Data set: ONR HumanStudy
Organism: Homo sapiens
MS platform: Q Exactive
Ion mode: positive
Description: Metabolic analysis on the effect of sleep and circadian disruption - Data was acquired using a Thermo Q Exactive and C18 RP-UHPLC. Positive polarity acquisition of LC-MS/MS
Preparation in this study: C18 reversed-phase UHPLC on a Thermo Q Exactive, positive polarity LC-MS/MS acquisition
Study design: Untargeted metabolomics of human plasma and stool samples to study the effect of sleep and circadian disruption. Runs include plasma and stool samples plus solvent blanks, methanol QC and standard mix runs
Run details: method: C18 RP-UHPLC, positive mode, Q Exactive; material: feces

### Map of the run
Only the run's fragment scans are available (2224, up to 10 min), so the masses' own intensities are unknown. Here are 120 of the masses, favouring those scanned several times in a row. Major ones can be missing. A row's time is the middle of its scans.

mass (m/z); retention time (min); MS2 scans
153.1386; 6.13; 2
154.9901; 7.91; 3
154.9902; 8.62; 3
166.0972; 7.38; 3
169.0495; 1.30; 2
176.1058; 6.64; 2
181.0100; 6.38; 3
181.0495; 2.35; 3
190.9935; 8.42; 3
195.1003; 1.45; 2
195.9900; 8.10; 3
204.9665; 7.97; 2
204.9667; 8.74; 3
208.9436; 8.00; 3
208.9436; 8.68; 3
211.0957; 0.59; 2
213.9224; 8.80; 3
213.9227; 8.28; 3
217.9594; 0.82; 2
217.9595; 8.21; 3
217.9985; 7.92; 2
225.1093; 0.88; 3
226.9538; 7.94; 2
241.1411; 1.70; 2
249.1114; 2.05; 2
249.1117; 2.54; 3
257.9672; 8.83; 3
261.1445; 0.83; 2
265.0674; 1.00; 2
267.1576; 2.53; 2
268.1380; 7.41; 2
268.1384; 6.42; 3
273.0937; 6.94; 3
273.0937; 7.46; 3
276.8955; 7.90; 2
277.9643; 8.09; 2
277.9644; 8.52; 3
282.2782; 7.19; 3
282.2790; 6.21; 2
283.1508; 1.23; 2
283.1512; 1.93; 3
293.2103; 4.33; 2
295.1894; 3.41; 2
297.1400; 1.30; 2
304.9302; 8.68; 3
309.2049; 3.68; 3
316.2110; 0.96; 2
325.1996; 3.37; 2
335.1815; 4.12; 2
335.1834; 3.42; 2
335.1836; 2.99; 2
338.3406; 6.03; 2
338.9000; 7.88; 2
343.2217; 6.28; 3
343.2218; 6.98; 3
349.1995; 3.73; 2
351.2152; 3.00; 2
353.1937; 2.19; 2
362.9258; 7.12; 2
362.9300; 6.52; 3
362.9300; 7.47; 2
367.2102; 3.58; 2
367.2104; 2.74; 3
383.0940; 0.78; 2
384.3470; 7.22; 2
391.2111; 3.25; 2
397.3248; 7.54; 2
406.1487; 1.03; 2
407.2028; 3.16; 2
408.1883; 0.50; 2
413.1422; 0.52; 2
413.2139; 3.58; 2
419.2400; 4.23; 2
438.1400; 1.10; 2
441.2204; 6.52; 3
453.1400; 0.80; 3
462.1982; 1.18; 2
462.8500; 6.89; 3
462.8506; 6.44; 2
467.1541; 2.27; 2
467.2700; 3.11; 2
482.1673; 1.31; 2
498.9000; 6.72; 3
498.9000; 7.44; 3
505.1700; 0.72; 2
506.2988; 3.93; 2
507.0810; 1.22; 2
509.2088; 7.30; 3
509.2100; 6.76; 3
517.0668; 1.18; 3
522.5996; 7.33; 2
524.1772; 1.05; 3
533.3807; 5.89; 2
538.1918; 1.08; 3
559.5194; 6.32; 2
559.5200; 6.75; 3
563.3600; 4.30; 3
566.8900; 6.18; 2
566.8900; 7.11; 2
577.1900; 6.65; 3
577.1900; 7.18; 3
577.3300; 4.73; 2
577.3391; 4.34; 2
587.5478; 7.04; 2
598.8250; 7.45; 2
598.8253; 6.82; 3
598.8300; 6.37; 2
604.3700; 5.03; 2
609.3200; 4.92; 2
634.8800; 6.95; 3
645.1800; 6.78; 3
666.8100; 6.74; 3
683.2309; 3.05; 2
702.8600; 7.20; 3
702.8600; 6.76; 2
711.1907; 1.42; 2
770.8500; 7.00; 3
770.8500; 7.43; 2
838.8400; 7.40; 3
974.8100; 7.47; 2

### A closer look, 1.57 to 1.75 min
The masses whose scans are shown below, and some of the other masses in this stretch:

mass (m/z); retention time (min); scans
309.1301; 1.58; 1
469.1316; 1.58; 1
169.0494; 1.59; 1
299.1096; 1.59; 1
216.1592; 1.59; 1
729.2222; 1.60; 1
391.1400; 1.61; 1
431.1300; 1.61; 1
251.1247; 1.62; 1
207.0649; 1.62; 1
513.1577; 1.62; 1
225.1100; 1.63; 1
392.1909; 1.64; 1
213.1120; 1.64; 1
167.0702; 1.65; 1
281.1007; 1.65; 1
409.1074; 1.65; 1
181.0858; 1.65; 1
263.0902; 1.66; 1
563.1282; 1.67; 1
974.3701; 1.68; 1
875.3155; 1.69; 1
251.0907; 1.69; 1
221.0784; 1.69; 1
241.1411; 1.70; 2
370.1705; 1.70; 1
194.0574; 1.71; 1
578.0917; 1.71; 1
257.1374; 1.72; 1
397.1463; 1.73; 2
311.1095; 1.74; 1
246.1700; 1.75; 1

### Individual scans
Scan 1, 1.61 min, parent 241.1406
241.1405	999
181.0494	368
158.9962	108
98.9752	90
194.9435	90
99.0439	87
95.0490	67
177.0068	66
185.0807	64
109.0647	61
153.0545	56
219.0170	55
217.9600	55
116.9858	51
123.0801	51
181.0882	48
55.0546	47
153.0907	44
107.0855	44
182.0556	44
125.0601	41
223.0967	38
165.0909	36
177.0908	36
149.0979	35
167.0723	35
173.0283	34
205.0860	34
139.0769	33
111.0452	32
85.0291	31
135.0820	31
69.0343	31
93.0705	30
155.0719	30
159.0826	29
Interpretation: Low-mass fragments fit 55.0546 C4H7+. No confident formula. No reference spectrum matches.

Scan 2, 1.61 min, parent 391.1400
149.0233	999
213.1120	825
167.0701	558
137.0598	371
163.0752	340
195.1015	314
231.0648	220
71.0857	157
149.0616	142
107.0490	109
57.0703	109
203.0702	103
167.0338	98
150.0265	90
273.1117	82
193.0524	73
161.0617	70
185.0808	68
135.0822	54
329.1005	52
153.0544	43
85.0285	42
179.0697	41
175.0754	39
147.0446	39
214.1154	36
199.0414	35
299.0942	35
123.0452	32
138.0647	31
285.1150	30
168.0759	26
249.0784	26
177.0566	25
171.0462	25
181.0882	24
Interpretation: Low-mass fragments fit 71.0857 C5H11+, 57.0703 C4H9+. No confident formula. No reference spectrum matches.

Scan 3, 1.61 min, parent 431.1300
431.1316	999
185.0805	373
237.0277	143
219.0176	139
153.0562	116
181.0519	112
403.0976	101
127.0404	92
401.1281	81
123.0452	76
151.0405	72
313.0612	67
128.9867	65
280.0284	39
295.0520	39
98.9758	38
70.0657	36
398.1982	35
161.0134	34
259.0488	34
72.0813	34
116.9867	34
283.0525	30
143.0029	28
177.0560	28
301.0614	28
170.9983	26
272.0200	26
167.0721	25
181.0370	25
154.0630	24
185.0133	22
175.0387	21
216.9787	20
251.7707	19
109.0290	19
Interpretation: Mass differences fit C2H4 to 403.0976. Low-mass fragments fit 123.0452 C7H7O2+, 72.0813 C4H10N+, 70.0657 C4H8N+. No confident formula. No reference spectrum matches.

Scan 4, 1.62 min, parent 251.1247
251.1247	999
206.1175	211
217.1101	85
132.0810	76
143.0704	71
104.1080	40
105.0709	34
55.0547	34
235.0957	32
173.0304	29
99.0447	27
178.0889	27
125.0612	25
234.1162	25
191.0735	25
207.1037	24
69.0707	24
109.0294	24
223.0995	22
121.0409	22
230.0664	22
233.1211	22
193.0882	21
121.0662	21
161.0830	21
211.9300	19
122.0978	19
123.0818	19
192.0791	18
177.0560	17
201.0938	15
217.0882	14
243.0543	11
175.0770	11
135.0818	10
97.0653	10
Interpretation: Tentative composition C12H20NaO4+.

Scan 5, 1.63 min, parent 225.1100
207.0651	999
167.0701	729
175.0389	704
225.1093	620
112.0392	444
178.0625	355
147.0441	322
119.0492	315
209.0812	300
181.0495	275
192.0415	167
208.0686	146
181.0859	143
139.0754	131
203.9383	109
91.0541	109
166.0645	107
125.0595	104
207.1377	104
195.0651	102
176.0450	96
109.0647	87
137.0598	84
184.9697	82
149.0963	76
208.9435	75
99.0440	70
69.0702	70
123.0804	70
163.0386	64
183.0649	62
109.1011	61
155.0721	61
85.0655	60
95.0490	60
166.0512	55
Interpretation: Tentative composition C10H18NaO4+. This ion alone may not settle the call. Much of the strong signal is not assigned to this ion.

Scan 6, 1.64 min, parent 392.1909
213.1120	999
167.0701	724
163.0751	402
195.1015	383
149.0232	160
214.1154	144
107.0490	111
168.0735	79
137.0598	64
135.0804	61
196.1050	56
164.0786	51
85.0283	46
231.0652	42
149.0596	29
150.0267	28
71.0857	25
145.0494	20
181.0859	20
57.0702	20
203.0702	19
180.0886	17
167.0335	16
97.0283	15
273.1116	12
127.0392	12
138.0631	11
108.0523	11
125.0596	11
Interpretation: Tentatively Dihydrosyringin, COc1cc(CCCO)cc(OC)c1OC1OC(CO)C(O)C(O)C1O or a related isomer (C17H26O9, [M+NH4]+). (p = 0.62). Likely class: Organooxygen compounds.
Assigned peaks: 213.1120 C11H17O4+ | 195.1015 C11H15O3+ | 167.0701 C9H11O3+ | 163.0751 C10H11O2+ | 149.0232 C8H5O3+ | 137.0598 C8H9O2+ | 135.0804 C9H11O+ | 107.0490 C7H7O+ | 85.0283 C4H5O2+

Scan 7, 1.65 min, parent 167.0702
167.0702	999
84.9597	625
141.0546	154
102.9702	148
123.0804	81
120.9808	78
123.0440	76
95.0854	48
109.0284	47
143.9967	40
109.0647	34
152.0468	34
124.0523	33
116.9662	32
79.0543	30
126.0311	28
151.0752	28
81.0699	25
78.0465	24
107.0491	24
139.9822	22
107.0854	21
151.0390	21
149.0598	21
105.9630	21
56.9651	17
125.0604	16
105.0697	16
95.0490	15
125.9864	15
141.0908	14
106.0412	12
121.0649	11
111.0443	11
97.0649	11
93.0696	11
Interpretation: The ion is C9H11O3+. A better scan would help confirm this.

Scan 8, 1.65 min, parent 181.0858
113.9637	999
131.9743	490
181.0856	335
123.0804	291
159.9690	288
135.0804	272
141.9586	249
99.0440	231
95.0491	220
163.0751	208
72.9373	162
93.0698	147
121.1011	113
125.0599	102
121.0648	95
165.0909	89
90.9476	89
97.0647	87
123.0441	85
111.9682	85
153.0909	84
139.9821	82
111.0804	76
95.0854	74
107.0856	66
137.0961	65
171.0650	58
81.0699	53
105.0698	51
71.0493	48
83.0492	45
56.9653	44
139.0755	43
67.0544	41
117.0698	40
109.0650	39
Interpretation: Tentative composition C10H13O3+.

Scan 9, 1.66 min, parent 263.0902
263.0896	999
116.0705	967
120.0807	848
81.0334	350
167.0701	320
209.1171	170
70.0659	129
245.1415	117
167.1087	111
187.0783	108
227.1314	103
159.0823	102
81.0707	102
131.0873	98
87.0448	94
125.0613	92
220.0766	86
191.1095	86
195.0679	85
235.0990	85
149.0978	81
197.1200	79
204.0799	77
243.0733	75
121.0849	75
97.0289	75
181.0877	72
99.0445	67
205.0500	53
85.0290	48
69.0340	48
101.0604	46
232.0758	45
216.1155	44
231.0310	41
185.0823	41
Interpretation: Low-mass fragments fit 120.0807 C8H10N+, 116.0705 C5H10NO2+, 87.0448 C4H7O2+, 81.0707 C6H9+, 70.0659 C4H8N+. No confident formula. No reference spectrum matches.

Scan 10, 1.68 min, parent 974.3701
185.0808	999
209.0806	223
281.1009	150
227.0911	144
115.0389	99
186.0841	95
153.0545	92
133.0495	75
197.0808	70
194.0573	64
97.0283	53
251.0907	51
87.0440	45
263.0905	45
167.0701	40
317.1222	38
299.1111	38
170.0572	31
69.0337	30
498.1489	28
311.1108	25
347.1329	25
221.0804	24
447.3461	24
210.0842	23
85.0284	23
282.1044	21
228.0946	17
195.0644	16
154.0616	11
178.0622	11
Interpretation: Tentative composition C40H64NO26+. (p = 0.67).
Assigned peaks: 281.1009 C14H17O6+ | 263.0905 C14H15O5+ | 251.0907 C13H15O5+ | 227.0911 C11H15O5+ | 209.0806 C11H13O4+ | 197.0808 C10H13O4+ | 185.0808 C9H13O4+ | 167.0701 C9H11O3+ | 153.0545 C8H9O3+ | 133.0495 C5H9O4+ | 115.0389 C5H7O3+ | 97.0283 C5H5O2+ | 87.0440 C4H7O2+

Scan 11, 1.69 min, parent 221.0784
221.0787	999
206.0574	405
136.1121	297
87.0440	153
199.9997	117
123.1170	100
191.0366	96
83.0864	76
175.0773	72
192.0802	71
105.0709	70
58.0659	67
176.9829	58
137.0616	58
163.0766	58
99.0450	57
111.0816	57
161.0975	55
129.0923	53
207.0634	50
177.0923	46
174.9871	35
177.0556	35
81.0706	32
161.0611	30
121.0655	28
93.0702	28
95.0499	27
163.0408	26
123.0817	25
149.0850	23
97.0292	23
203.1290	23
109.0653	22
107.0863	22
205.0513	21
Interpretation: The ion is C10H14NaO4+. A better scan would help confirm this.

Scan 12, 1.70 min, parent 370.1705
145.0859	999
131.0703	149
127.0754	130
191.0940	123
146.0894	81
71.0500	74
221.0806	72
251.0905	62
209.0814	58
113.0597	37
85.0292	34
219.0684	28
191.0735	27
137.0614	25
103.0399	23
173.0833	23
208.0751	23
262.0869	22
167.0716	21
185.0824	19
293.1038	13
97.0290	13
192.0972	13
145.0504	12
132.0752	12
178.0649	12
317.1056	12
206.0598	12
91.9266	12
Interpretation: Likely formula C14H24O10 ([M+NH4]+, ion C14H28NO10+). (p = 0.91). Likely class: Fatty Acyls. A better scan would help confirm this.
Assigned peaks: 251.0905 C13H15O5+ | 221.0806 C12H13O4+ | 209.0814 C11H13O4+ | 191.0940 C11H13NO2+• | 145.0859 C7H13O3+ | 131.0703 C6H11O3+ | 127.0754 C7H11O2+ | 71.0500 C4H7O+

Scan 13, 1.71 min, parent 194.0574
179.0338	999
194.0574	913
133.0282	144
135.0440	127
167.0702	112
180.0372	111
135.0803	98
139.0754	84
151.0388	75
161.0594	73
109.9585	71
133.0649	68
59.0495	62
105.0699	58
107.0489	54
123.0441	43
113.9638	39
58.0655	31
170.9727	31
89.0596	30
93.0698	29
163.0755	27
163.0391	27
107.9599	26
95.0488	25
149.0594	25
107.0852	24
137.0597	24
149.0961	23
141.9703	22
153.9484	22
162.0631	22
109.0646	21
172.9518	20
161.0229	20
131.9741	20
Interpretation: Reads as calcium adduct ion (CaC5H13N3ONa+). (p = 0.57)

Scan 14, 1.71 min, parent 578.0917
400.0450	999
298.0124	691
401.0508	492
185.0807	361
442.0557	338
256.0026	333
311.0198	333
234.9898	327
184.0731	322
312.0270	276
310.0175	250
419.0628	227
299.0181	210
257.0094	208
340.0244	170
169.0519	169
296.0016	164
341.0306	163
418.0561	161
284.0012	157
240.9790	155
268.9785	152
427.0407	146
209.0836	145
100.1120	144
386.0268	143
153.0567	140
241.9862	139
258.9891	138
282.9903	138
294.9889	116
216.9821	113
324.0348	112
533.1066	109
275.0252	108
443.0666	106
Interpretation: Low-mass fragments fit 100.1120 C6H14N+. Candidate ion formulas, none certain: C25H24NO13S+, score 0.09. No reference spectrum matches.

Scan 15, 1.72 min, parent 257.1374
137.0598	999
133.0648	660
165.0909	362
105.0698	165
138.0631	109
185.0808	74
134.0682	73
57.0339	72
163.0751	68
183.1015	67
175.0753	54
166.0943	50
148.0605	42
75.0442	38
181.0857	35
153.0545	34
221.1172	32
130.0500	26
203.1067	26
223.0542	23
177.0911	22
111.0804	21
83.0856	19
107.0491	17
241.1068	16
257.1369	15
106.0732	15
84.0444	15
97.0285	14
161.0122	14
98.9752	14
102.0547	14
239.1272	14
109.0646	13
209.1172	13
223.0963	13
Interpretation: Tentatively 2-[4-(3-Hydroxypropyl)-2-methoxyphenoxy]-1,3-propanediol, COc1cc(CCCO)ccc1OC(CO)CO (C13H20O5, [M+H]+). (p = 0.63).
Structure candidates for C13H20O5 [M+H]+, most likely first: 2-[4-(3-Hydroxypropyl)-2-methoxyphenoxy]-1,3-propanediol, COc1cc(CCCO)ccc1OC(CO)CO 0.63 | not listed 0.37
Assigned peaks: 257.1369 C13H21O5+ (precursor) | 185.0808 C9H13O4+ | 183.1015 C10H15O3+ | 175.0753 C11H11O2+ | 165.0909 C10H13O2+ | 163.0751 C10H11O2+ | 137.0598 C8H9O2+ | 133.0648 C9H9O+ | 105.0698 C8H9+ | 57.0339 C3H5O+

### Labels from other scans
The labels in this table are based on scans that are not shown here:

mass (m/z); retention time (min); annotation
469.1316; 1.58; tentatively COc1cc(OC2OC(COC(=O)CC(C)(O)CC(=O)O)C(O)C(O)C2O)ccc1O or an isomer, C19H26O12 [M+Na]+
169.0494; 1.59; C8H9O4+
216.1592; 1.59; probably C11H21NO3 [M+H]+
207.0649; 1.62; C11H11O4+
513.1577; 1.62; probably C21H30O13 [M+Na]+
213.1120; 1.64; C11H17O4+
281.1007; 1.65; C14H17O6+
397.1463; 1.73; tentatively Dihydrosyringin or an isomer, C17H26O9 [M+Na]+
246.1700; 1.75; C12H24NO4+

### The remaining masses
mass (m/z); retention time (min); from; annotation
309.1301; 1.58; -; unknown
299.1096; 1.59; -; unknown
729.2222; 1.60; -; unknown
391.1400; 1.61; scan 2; unknown
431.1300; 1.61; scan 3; unknown
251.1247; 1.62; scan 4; tentatively C12H20NaO4+
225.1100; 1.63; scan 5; tentatively C10H18NaO4+ (the spectrum may be mixed)
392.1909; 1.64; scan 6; tentatively Dihydrosyringin or an isomer, C17H26O9 [M+NH4]+
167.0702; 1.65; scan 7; probably C9H11O3+
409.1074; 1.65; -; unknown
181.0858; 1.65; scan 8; tentatively C10H13O3+
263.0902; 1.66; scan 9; unknown
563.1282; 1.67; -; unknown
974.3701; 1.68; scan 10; tentatively C40H64NO26+
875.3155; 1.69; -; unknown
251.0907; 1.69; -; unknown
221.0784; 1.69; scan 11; probably C10H14NaO4+
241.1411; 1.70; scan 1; unknown
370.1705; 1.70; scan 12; probably C14H24O10 [M+NH4]+
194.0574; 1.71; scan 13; probably a calcium adduct ion
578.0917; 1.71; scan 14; unknown
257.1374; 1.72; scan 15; tentatively 2-[4-(3-Hydroxypropyl)-2-methoxyphenoxy]-1,3-propanediol, C13H20O5 [M+H]+
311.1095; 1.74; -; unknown